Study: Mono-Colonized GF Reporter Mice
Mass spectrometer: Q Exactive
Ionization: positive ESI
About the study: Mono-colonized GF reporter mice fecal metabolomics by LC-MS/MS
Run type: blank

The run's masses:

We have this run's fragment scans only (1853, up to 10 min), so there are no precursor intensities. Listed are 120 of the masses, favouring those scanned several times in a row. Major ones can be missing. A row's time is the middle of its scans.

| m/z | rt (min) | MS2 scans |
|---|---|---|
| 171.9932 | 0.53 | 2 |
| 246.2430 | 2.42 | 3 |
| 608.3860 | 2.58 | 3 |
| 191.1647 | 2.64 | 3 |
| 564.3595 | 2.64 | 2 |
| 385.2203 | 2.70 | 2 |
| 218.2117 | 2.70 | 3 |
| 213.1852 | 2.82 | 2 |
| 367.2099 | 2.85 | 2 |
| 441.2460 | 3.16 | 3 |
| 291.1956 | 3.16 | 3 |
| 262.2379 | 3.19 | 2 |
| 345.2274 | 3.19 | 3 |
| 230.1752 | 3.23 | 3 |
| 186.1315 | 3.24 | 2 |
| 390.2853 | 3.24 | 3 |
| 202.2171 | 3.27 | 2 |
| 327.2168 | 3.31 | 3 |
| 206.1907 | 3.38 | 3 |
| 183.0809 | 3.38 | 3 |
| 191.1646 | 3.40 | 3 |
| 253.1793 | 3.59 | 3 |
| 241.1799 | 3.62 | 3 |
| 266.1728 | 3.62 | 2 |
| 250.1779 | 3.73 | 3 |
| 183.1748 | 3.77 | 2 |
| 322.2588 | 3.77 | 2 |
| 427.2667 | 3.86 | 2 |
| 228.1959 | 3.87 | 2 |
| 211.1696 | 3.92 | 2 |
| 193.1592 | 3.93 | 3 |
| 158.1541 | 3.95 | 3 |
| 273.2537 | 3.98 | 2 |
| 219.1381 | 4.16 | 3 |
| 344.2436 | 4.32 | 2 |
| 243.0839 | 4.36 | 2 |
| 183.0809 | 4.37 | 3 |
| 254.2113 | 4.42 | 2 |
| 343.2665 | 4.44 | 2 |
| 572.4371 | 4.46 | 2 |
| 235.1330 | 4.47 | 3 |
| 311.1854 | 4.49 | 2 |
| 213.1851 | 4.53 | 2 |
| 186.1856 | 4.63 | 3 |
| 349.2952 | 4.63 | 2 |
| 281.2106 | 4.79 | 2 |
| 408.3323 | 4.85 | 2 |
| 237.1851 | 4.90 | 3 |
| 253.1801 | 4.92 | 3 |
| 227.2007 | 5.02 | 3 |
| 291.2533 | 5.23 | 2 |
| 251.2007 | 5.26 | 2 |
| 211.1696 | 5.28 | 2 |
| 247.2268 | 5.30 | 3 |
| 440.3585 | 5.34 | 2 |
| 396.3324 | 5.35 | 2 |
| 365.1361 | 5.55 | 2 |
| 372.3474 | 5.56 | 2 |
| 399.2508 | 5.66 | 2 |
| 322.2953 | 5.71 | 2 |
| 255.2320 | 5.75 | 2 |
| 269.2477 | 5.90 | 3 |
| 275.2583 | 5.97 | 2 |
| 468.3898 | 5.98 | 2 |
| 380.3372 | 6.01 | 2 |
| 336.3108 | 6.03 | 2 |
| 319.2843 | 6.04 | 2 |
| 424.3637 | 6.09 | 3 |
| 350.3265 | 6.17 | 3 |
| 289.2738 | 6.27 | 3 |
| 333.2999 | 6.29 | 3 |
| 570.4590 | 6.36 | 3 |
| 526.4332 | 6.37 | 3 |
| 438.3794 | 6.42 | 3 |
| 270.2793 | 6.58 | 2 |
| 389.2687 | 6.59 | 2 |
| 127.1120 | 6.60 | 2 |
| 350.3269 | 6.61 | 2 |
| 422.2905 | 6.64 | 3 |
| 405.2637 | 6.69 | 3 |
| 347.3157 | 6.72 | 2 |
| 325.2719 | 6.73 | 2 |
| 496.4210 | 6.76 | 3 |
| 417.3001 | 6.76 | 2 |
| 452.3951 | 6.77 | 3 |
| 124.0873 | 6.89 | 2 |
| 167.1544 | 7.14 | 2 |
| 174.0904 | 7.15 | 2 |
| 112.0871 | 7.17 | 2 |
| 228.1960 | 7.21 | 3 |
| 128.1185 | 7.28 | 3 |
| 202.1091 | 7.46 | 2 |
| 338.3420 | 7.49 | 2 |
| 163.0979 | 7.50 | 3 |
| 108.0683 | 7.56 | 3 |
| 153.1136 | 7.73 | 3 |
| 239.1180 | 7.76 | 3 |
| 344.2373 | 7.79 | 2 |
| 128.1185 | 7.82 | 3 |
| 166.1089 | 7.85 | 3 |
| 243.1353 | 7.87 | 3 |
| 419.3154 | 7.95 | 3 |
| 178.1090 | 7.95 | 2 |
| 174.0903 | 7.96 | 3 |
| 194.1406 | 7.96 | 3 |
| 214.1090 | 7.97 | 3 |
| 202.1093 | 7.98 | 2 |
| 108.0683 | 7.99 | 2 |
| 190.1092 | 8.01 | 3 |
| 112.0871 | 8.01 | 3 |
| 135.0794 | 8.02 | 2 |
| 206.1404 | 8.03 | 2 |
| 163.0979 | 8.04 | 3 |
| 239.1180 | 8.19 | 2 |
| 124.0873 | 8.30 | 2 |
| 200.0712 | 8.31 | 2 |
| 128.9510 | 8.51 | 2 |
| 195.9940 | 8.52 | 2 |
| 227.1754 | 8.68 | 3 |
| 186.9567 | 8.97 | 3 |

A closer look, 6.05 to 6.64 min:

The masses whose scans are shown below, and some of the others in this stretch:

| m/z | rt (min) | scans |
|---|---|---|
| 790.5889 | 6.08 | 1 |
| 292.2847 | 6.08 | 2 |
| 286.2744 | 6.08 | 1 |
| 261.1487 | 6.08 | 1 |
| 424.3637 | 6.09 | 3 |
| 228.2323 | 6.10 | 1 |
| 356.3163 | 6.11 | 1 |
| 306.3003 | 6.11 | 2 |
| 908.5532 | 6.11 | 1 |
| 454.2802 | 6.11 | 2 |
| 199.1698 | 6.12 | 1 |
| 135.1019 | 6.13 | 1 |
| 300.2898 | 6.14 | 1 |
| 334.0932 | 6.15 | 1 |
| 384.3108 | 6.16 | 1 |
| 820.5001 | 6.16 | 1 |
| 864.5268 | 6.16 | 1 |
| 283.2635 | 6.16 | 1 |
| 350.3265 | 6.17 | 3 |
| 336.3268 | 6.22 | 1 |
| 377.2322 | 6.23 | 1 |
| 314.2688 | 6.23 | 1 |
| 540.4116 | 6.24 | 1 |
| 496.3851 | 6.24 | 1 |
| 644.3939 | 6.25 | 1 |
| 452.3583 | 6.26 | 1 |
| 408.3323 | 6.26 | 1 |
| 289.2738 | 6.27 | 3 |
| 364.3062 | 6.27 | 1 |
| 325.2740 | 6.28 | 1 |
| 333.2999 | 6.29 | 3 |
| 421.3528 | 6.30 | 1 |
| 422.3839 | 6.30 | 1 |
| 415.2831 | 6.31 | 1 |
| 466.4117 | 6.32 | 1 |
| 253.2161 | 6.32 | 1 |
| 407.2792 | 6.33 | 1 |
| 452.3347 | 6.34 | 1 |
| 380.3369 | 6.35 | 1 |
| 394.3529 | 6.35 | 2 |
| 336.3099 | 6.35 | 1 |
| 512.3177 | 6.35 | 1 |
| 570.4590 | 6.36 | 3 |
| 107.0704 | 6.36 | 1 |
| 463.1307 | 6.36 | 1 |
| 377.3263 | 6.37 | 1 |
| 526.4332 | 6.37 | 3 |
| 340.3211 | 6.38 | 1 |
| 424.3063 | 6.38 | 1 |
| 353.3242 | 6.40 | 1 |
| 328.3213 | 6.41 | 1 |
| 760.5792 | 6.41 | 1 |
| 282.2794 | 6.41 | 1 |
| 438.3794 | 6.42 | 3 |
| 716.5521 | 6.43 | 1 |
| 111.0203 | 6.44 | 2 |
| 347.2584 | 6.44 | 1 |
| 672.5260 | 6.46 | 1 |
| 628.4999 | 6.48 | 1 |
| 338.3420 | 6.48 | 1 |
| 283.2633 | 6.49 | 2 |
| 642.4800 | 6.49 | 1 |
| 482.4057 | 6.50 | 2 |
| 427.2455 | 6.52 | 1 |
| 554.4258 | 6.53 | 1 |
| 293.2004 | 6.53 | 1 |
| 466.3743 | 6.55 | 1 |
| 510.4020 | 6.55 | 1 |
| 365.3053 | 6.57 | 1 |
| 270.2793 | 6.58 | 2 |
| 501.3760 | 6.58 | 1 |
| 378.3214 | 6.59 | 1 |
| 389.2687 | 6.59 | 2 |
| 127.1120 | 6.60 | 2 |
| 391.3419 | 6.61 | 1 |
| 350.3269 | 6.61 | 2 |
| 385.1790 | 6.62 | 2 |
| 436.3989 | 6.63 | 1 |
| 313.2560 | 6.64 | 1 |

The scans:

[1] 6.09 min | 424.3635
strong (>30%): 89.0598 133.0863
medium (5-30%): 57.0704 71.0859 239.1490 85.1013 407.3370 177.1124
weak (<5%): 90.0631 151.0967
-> Tentatively Laureth-5, CCCCCCCCCCCCOCCOCCOCCOCCOCCO or a related isomer (C22H46O6, [M+NH4]+).
Peak assignments: 57.0704 C4H9+ | 71.0859 C5H11+ | 85.1013 C6H13+ | 239.1490 C10H23O6+ | 407.3370 C22H47O6+ (NH3 lost)

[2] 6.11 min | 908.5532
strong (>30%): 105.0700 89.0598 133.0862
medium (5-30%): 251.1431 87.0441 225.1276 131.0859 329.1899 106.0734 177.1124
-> Fragments with one fitting formula: 133.0862 C6H13O3+, 131.0859 C10H11+, 105.0700 C8H9+, 89.0598 C4H9O2+, 87.0441 C4H7O2+. Possible markers: 133.0862 (polyethylene glycol unit), 89.0598 (polyethylene glycol unit).

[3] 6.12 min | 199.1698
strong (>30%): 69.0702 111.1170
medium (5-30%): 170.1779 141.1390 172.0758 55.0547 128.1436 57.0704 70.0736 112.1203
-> Likely formula C12H22O2 ([M+H]+, ion C12H23O2+).
Peak assignments: 55.0547 C4H7+ | 57.0704 C4H9+ | 69.0702 C5H9+ | 111.1170 C8H15+ (C4H8O2 lost)

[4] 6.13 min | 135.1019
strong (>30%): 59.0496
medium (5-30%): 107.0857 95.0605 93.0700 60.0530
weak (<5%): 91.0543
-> Likely formula C6H14O3 ([M+H]+, ion C6H15O3+). Likely class: Organooxygen compounds.
Peak assignments: 59.0496 C3H7O+ (C3H8O2 lost)

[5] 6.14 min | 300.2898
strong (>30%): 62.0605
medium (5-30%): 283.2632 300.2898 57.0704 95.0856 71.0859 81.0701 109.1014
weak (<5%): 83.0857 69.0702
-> Neutral formula C18H37NO2 ([M+H]+); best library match Palmitoylethanolamide, SMILES CCCCCCCCCCCCCCCC(=O)NCCO. Branching and double-bond position are not determined by this spectrum.
Peak assignments: 57.0704 C4H9+ | 62.0605 C2H8NO+ | 69.0702 C5H9+ | 71.0859 C5H11+ | 81.0701 C6H9+ | 83.0857 C6H11+ | 95.0856 C7H11+ | 109.1014 C8H13+ | 283.2632 C18H35O2+ (NH3 lost) | 300.2898 C18H38NO2+ (precursor)

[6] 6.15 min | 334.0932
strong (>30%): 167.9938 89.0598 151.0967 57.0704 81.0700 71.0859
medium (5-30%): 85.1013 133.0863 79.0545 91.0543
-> Fragments with one fitting formula: 151.0967 C6H15O4+, 133.0863 C6H13O3+, 91.0543 C7H7+, 89.0598 C4H9O2+, 85.1013 C6H13+, 81.0700 C6H9+, 79.0545 C6H7+, 71.0859 C5H11+, 57.0704 C4H9+. Possible markers: 133.0863 (polyethylene glycol unit), 89.0598 (polyethylene glycol unit).

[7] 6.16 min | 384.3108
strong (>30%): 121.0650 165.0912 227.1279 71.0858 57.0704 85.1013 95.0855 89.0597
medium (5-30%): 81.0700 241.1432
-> Likely formula C22H38O4 ([M+NH4]+, ion C22H42NO4+).
Peak assignments: 57.0704 C4H9+ | 71.0858 C5H11+ | 81.0700 C6H9+ | 85.1013 C6H13+ | 95.0855 C7H11+ | 121.0650 C8H9O+ | 165.0912 C10H13O2+ | 227.1279 C12H19O4+ | 241.1432 C13H21O4+

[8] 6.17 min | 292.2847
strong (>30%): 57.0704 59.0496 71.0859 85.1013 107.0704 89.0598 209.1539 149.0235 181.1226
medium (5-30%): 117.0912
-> Best ion formula, uncertain: C16H38NO3+. Another ion of the same compound would help confirm this.
Peak assignments: 57.0704 C4H9+ | 59.0496 C3H7O+ | 71.0859 C5H11+ | 85.1013 C6H13+ | 107.0704 C4H11O3+ | 117.0912 C6H13O2+

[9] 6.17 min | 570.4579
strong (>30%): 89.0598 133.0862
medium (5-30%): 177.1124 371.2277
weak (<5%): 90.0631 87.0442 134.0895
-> Likely formula C29H60O9 ([M+NH4]+, ion C29H64NO9+).
Peak assignments: 87.0442 C4H7O2+ | 89.0598 C4H9O2+ | 133.0862 C6H13O3+ | 177.1124 C8H17O4+ | 371.2277 C16H35O9+
Chance of each structure for C29H60O9 [M+NH4]+: CCCCCCCCCCCC(C)OCCOCCOCCOCCOCCOCCOCCOCCO: 0.26 | CCCCCCCCCCCCCOCCOCCOCCOCCOCCOCCOCCOCCO: 0.14 | CCCCCCCCCCC(CC)OCCOCCOCCOCCOCCOCCOCCOCCO (in silico): 0.04 | CCCCCCC(CCCCCC)OCCOCCOCCOCCOCCOCCOCCOCCO (in silico): 0.03 | other: 0.53

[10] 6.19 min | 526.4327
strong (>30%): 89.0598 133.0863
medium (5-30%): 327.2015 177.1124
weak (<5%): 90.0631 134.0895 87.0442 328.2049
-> Likely formula C27H56O8 ([M+NH4]+, ion C27H60NO8+). Likely class: Organooxygen compounds.
Peak assignments: 327.2015 C14H31O8+
Chance of each structure for C27H56O8 [M+NH4]+: CCCCCCCCCCCCCOCCOCCOCCOCCOCCOCCOCCO: 0.19 | CCCCCCCCCCCC(C)OCCOCCOCCOCCOCCOCCOCCO (in silico): 0.10 | other: 0.71

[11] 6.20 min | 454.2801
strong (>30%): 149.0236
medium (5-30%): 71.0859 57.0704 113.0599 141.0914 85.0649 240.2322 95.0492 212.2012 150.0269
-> Candidate ion formulas, none certain: C24H40NO7+, score 0.88. If C24H40NO7+: fragments: 240.2322 C15H30NO+, 212.2012 C13H26NO+, 149.0236 C8H5O3+, 141.0914 C8H13O2+, 113.0599 C6H9O2+, 95.0492 C6H7O+, 85.0649 C5H9O+, 71.0859 C5H11+, 57.0704 C4H9+.

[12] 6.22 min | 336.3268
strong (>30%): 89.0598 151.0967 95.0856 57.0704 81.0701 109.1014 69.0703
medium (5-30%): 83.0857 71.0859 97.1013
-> Best ion formula, uncertain: C22H42NO+. Another ion of the same compound would help confirm this.
Peak assignments: 57.0704 C4H9+ | 69.0703 C5H9+ | 71.0859 C5H11+ | 81.0701 C6H9+ | 83.0857 C6H11+ | 95.0856 C7H11+ | 97.1013 C7H13+ | 109.1014 C8H13+

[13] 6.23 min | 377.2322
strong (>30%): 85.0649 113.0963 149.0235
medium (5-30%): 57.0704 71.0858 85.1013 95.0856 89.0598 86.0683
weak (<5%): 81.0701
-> Likely formula C22H32O5 ([M+H]+, ion C22H33O5+).
Peak assignments: 57.0704 C4H9+ | 71.0858 C5H11+ | 81.0701 C6H9+ | 85.0649 C5H9O+ | 85.1013 C6H13+ | 95.0856 C7H11+ | 113.0963 C7H13O+ | 149.0235 C8H5O3+

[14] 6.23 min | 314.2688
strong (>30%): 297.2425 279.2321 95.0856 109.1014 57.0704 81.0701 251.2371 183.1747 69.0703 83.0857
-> The ion is C18H36NO3+.
Peak assignments: 57.0704 C4H9+ | 69.0703 C5H9+ | 81.0701 C6H9+ | 83.0857 C6H11+ | 95.0856 C7H11+ | 109.1014 C8H13+ | 183.1747 C12H23O+ | 251.2371 C17H31O+ (CH5NO2 lost) | 279.2321 C18H31O2+ (H2O + NH3 lost) | 297.2425 C18H33O3+ (NH3 lost)

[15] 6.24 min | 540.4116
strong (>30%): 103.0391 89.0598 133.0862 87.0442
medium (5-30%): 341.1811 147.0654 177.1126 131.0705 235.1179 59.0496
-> Likely formula C27H54O9 ([M+NH4]+, ion C27H58NO9+). Likely class: Carboxylic acids and derivatives.
Peak assignments: 59.0496 C3H7O+ | 87.0442 C4H7O2+ | 89.0598 C4H9O2+ | 103.0391 C4H7O3+ | 131.0705 C6H11O3+ | 133.0862 C6H13O3+ | 147.0654 C6H11O4+ | 177.1126 C8H17O4+ | 235.1179 C10H19O6+ | 341.1811 C14H29O9+
Chance of each structure for C27H54O9 [M+NH4]+: CCCCCCCCCCCCCOCCOCCOCCOCCOCCOCCOCC(=O)O: 0.13 | other: 0.87

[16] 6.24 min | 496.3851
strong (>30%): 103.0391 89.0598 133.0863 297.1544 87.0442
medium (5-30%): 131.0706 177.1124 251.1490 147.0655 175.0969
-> Tentatively CCCCCCCCCCCCCOCCOCCOCCOCCOCCOCC(=O)O or a related isomer (C25H50O8, [M+NH4]+). Likely class: Carboxylic acids and derivatives.
Peak assignments: 87.0442 C4H7O2+ | 89.0598 C4H9O2+ | 103.0391 C4H7O3+ | 131.0706 C6H11O3+ | 133.0863 C6H13O3+ | 147.0655 C6H11O4+ | 175.0969 C8H15O4+ | 177.1124 C8H17O4+ | 251.1490 C11H23O6+ | 297.1544 C12H25O8+

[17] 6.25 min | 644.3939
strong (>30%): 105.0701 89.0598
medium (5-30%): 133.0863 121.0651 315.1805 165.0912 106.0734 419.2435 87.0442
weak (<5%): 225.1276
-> Fragments with one fitting formula: 133.0863 C6H13O3+, 121.0651 C8H9O+, 105.0701 C8H9+, 89.0598 C4H9O2+, 87.0442 C4H7O2+. Possible markers: 133.0863 (polyethylene glycol unit), 89.0598 (polyethylene glycol unit).

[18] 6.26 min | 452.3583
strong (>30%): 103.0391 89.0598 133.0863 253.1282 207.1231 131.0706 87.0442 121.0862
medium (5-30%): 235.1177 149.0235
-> Likely formula C23H46O7 ([M+NH4]+, ion C23H50NO7+). Likely class: Carboxylic acids and derivatives.
Peak assignments: 87.0442 C4H7O2+ | 89.0598 C4H9O2+ | 103.0391 C4H7O3+ | 131.0706 C6H11O3+ | 133.0863 C6H13O3+ | 207.1231 C9H19O5+ | 235.1177 C10H19O6+ | 253.1282 C10H21O7+

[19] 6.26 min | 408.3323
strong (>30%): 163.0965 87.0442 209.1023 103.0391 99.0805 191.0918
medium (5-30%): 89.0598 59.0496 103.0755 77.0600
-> Likely formula C21H42O6 ([M+NH4]+, ion C21H46NO6+).
Peak assignments: 59.0496 C3H7O+ | 77.0600 C3H9O2+ | 87.0442 C4H7O2+ | 99.0805 C6H11O+ | 103.0391 C4H7O3+ | 103.0755 C5H11O2+ | 163.0965 C7H15O4+ | 191.0918 C8H15O5+ | 209.1023 C8H17O6+

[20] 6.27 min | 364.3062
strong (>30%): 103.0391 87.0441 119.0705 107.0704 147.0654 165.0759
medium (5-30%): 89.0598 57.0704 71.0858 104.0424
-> Likely formula C19H38O5 ([M+NH4]+, ion C19H42NO5+).
Peak assignments: 57.0704 C4H9+ | 71.0858 C5H11+ | 87.0441 C4H7O2+ | 103.0391 C4H7O3+ | 107.0704 C4H11O3+ | 119.0705 C5H11O3+ | 147.0654 C6H11O4+ | 165.0759 C6H13O5+
Chance of each structure for C19H38O5 [M+NH4]+: 2-[2-(2-tridecoxyethoxy)ethoxy]acetic acid, CCCCCCCCCCCCCOCCOCCOCC(=O)O: 0.36 | other: 0.64

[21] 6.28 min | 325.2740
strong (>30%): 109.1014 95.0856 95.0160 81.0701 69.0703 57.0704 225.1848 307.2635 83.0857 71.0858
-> The ion is C20H37O3+.
Peak assignments: 57.0704 C4H9+ | 69.0703 C5H9+ | 71.0858 C5H11+ | 81.0701 C6H9+ | 83.0857 C6H11+ | 95.0856 C7H11+ | 109.1014 C8H13+ | 225.1848 C14H25O2+ | 307.2635 C20H35O2+ (H2O lost)

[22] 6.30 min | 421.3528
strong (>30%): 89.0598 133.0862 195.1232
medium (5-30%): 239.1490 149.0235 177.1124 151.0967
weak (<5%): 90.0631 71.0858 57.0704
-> Likely formula C23H48O6 ([M+H]+, ion C23H49O6+).
Peak assignments: 151.0967 C6H15O4+ | 195.1232 C8H19O5+ | 239.1490 C10H23O6+
Chance of each structure for C23H48O6 [M+H]+: 2-[2-[2-[2-(2-tridecoxyethoxy)ethoxy]ethoxy]ethoxy]ethanol, CCCCCCCCCCCCCOCCOCCOCCOCCOCCO: 0.16 | CCCCCCCCCCCC(C)OCCOCCOCCOCCOCCO (in silico): 0.08 | other: 0.76

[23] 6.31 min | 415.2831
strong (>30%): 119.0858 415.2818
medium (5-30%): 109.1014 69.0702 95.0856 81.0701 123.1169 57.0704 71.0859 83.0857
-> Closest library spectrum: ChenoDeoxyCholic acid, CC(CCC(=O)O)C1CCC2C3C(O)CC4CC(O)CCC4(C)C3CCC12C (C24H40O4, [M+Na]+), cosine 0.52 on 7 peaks; too weak to name it. Candidate ion formulas, none certain: C24H40NaO4+, score 0.25. Fragments with one fitting formula: 123.1169 C9H15+, 119.0858 C9H11+, 109.1014 C8H13+, 95.0856 C7H11+, 83.0857 C6H11+, 81.0701 C6H9+, 71.0859 C5H11+, 69.0702 C5H9+, 57.0704 C4H9+.

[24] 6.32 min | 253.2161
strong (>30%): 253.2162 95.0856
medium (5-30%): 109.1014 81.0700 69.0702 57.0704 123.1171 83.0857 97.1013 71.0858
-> The ion is C16H29O2+. Likely class: Fatty Acyls.
Peak assignments: 57.0704 C4H9+ | 69.0702 C5H9+ | 71.0858 C5H11+ | 81.0700 C6H9+ | 83.0857 C6H11+ | 95.0856 C7H11+ | 97.1013 C7H13+ | 109.1014 C8H13+ | 123.1171 C9H15+ | 253.2162 C16H29O2+ (precursor)

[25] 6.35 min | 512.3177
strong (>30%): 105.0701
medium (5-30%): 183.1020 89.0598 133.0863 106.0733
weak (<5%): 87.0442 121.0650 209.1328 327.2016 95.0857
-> Fragments with one fitting formula: 133.0863 C6H13O3+, 105.0701 C8H9+, 89.0598 C4H9O2+. Possible markers: 89.0598 (polyethylene glycol unit).

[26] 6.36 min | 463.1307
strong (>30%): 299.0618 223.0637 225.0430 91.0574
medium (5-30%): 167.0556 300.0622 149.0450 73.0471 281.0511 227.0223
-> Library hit: CC1CN(c2ccc(OC(F)(F)F)cc2)CC(C)N1S(=O)(=O)c1cccc2c1CC(C(=O)O)C2; C23H25F3N2O5S; [M+H-2H2O]+. Isomers are not excluded.
Peak assignments: 91.0574 C4H11S+ | 299.0618 C16H13NO3S+•

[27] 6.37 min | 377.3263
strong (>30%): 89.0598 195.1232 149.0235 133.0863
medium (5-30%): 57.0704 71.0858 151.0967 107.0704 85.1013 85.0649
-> Tentatively 2-[2-[2-(2-tridecoxyethoxy)ethoxy]ethoxy]ethanol, CCCCCCCCCCCCCOCCOCCOCCOCCO or a related isomer (C21H44O5, [M+H]+). Likely class: Organooxygen compounds.
Peak assignments: 57.0704 C4H9+ | 71.0858 C5H11+ | 85.0649 C5H9O+ | 85.1013 C6H13+ | 107.0704 C4H11O3+ | 151.0967 C6H15O4+ | 195.1232 C8H19O5+

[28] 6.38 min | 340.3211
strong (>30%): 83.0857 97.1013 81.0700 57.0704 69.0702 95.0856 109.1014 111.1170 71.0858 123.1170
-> The ion is C21H42NO2+.
Peak assignments: 57.0704 C4H9+ | 69.0702 C5H9+ | 71.0858 C5H11+ | 81.0700 C6H9+ | 83.0857 C6H11+ | 95.0856 C7H11+ | 97.1013 C7H13+ | 109.1014 C8H13+ | 111.1170 C8H15+ | 123.1170 C9H15+

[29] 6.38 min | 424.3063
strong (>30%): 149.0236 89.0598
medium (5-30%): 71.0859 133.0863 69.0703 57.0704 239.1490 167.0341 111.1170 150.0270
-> Likely formula C24H38O5 ([M+NH4]+, ion C24H42NO5+). A better scan would help confirm this.
Peak assignments: 57.0704 C4H9+ | 69.0703 C5H9+ | 71.0859 C5H11+ | 111.1170 C8H15+ | 149.0236 C8H5O3+ | 167.0341 C8H7O4+

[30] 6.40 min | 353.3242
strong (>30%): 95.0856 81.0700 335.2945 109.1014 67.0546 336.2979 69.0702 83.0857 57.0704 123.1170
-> Mass differences fit NH3 to 336.2979. Fragments with one fitting formula: 123.1170 C9H15+, 109.1014 C8H13+, 95.0856 C7H11+, 83.0857 C6H11+, 81.0700 C6H9+, 69.0702 C5H9+, 67.0546 C5H7+, 57.0704 C4H9+.

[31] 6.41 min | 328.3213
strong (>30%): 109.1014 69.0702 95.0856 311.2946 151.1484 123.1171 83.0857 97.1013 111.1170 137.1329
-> Likely formula C20H38O2 ([M+NH4]+, ion C20H42NO2+).
Peak assignments: 69.0702 C5H9+ | 83.0857 C6H11+ | 95.0856 C7H11+ | 97.1013 C7H13+ | 109.1014 C8H13+ | 111.1170 C8H15+ | 123.1171 C9H15+ | 137.1329 C10H17+ | 151.1484 C11H19+ | 311.2946 C20H39O2+ (NH3 lost)

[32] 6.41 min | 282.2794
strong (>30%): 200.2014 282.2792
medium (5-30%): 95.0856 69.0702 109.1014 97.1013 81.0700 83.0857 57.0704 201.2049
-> The ion is C18H36NO+.
Peak assignments: 57.0704 C4H9+ | 69.0702 C5H9+ | 81.0700 C6H9+ | 83.0857 C6H11+ | 95.0856 C7H11+ | 97.1013 C7H13+ | 109.1014 C8H13+ | 200.2014 C12H26NO+ (C6H10 lost) | 282.2792 C18H36NO+ (precursor)

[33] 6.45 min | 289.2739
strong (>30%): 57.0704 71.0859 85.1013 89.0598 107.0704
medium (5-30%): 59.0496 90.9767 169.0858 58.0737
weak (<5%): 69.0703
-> Likely formula C17H36O3 ([M+H]+, ion C17H37O3+). Likely class: Organooxygen compounds.
Peak assignments: 57.0704 C4H9+ | 59.0496 C3H7O+ | 69.0703 C5H9+ | 71.0859 C5H11+ | 85.1013 C6H13+ | 107.0704 C4H11O3+
Chance of each structure for C17H36O3 [M+H]+: 2-(2-tridecoxyethoxy)ethanol, CCCCCCCCCCCCCOCCOCCO: 0.27 | other: 0.73

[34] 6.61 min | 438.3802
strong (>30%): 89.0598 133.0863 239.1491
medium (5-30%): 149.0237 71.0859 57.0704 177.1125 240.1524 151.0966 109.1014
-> Likely formula C23H48O6 ([M+NH4]+, ion C23H52NO6+). Likely class: Organooxygen compounds.
Peak assignments: 57.0704 C4H9+ | 71.0859 C5H11+ | 109.1014 C8H13+ | 151.0966 C6H15O4+ | 239.1491 C10H23O6+
Chance of each structure for C23H48O6 [M+NH4]+: 2-[2-[2-[2-(2-tridecoxyethoxy)ethoxy]ethoxy]ethoxy]ethanol, CCCCCCCCCCCCCOCCOCCOCCOCCOCCO: 0.13 | CCCCCCCCCCCC(C)OCCOCCOCCOCCOCCO (in silico): 0.08 | CCCCCCCC(CCCCC)OCCOCCOCCOCCOCCO: 0.03 | other: 0.76

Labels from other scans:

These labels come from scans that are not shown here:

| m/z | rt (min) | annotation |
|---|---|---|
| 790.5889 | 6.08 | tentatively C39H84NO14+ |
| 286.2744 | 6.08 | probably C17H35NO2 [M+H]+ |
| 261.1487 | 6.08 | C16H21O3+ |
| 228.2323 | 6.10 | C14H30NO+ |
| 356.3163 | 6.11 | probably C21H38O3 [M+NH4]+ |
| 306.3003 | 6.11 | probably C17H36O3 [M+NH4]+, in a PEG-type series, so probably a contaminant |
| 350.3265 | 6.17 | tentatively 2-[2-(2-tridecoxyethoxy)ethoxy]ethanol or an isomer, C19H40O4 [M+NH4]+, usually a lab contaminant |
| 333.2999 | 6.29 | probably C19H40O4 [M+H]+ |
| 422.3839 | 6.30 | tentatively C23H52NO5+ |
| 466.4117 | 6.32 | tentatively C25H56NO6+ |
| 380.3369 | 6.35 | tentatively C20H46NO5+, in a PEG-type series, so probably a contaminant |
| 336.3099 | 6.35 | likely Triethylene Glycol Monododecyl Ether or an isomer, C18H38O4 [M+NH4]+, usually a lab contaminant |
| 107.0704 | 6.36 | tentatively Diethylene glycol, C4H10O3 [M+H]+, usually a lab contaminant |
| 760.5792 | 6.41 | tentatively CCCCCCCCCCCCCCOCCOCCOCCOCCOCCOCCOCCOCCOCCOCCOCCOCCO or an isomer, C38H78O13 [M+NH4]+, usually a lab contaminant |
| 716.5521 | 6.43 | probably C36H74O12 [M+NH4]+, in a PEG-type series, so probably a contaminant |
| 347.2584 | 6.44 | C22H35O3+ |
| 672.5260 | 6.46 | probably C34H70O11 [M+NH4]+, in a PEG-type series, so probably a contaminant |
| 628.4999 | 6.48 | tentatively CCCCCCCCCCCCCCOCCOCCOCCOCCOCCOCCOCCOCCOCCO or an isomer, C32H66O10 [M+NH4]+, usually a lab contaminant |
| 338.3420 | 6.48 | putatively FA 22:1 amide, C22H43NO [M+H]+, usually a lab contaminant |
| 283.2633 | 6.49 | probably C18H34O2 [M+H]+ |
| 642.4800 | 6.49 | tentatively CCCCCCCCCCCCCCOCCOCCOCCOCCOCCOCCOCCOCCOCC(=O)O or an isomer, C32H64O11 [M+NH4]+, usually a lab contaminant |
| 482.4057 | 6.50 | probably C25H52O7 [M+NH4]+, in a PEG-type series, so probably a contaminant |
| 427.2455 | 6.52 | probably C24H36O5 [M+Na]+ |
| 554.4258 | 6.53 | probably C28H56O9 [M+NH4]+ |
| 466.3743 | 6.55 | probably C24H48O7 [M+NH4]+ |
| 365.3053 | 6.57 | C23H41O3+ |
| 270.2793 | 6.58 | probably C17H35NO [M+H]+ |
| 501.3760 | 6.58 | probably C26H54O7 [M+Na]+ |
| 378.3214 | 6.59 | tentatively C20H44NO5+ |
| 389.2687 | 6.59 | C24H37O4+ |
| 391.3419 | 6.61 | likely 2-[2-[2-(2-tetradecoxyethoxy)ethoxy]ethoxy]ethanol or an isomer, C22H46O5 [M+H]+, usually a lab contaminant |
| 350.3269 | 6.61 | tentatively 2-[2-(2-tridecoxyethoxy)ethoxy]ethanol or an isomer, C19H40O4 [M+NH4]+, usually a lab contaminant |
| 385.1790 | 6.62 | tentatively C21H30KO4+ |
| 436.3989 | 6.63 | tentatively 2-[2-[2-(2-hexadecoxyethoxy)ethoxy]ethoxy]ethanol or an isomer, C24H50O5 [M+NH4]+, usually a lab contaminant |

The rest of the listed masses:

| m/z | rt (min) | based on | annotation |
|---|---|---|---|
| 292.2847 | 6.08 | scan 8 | tentatively C16H38NO3+, in a PEG-type series, so probably a contaminant |
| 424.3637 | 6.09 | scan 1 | tentatively Laureth-5 or an isomer, C22H46O6 [M+NH4]+, usually a lab contaminant |
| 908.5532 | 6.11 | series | likely a PEG-type polymer or detergent, in a series with steps of C2H4O |
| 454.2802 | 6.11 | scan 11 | unlabelled |
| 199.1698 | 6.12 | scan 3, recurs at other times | probably C12H22O2 [M+H]+ (perhaps background, or a peak's tail) |
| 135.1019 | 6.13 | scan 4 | probably C6H14O3 [M+H]+ |
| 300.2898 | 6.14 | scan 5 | putatively Palmitoylethanolamide or an isomer, C18H37NO2 [M+H]+ |
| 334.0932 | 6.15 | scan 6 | unlabelled |
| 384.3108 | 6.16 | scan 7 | probably C22H38O4 [M+NH4]+ |
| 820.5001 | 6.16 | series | likely a PEG-type polymer or detergent, in a series with steps of C2H4O |
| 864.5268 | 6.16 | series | likely a PEG-type polymer or detergent, in a series with steps of C2H4O |
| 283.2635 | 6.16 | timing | probably [M+H-NH3]+ of the molecule that gives 300.2898 (putatively Palmitoylethanolamide or an isomer) |
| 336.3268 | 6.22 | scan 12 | tentatively C22H42NO+ |
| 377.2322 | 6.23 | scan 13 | probably C22H32O5 [M+H]+ |
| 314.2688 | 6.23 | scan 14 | C18H36NO3+ |
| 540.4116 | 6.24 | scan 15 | probably C27H54O9 [M+NH4]+, in a PEG-type series, so probably a contaminant |
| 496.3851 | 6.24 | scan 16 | tentatively CCCCCCCCCCCCCOCCOCCOCCOCCOCCOCC(=O)O or an isomer, C25H50O8 [M+NH4]+, usually a lab contaminant |
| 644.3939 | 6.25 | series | likely a PEG-type polymer or detergent, in a series with steps of C2H4O |
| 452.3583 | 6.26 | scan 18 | probably C23H46O7 [M+NH4]+, in a PEG-type series, so probably a contaminant |
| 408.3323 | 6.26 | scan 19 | probably C21H42O6 [M+NH4]+, in a PEG-type series, so probably a contaminant |
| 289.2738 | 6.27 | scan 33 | probably C17H36O3 [M+H]+ |
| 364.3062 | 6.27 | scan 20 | probably C19H38O5 [M+NH4]+, in a PEG-type series, so probably a contaminant |
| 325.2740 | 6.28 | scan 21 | C20H37O3+ |
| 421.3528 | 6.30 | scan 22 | probably C23H48O6 [M+H]+ |
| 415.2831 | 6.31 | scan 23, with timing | probably [M+K]+ of the molecule that gives 377.3263 (C21H44O5), usually a lab contaminant |
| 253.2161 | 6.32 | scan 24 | C16H29O2+ |
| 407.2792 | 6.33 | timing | probably [M+H]+ of the molecule that gives 424.3063 (C24H38O5) |
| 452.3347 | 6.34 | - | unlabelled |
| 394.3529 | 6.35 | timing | probably [M+NH4]+ of the molecule that gives 377.3263 (C21H44O5), usually a lab contaminant |
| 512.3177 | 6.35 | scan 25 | unlabelled |
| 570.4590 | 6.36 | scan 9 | probably C29H60O9 [M+NH4]+, in a PEG-type series, so probably a contaminant |
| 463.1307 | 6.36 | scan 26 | putatively CC1CN(c2ccc(OC(F)(F)F)cc2)CC(C)N1S(=O)(=O)c1cccc2c1CC(C(=O)O)C2, C23H25F3N2O5S [M+H-2H2O]+ |
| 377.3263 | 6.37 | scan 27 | tentatively 2-[2-[2-(2-tridecoxyethoxy)ethoxy]ethoxy]ethanol or an isomer, C21H44O5 [M+H]+, usually a lab contaminant |
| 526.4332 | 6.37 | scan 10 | probably C27H56O8 [M+NH4]+, in a PEG-type series, so probably a contaminant |
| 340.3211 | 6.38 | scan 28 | C21H42NO2+ |
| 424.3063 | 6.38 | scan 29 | probably C24H38O5 [M+NH4]+ |
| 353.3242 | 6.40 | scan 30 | unlabelled |
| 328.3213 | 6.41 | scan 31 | probably C20H38O2 [M+NH4]+ |
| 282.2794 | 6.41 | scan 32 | C18H36NO+ |
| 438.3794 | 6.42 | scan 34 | probably C23H48O6 [M+NH4]+, in a PEG-type series, so probably a contaminant |
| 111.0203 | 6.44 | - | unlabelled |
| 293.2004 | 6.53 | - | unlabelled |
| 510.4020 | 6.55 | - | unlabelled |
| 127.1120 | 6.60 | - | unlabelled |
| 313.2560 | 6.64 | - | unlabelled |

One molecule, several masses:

- At 6.14 min, 2 masses probably come from one molecule, putatively Palmitoylethanolamide or an isomer (C18H37NO2): 300.2898 [M+H]+ and 283.2635 [M+H-NH3]+.
- At 6.37 min, 3 masses probably come from one molecule, tentatively 2-[2-[2-(2-tridecoxyethoxy)ethoxy]ethoxy]ethanol or an isomer (C21H44O5), usually a lab contaminant: 377.3263 [M+H]+, 394.3529 [M+NH4]+ and 415.2831 [M+K]+.
- At 6.38 min, 2 masses probably come from one molecule, C24H38O5: 424.3063 [M+NH4]+ and 407.2792 [M+H]+.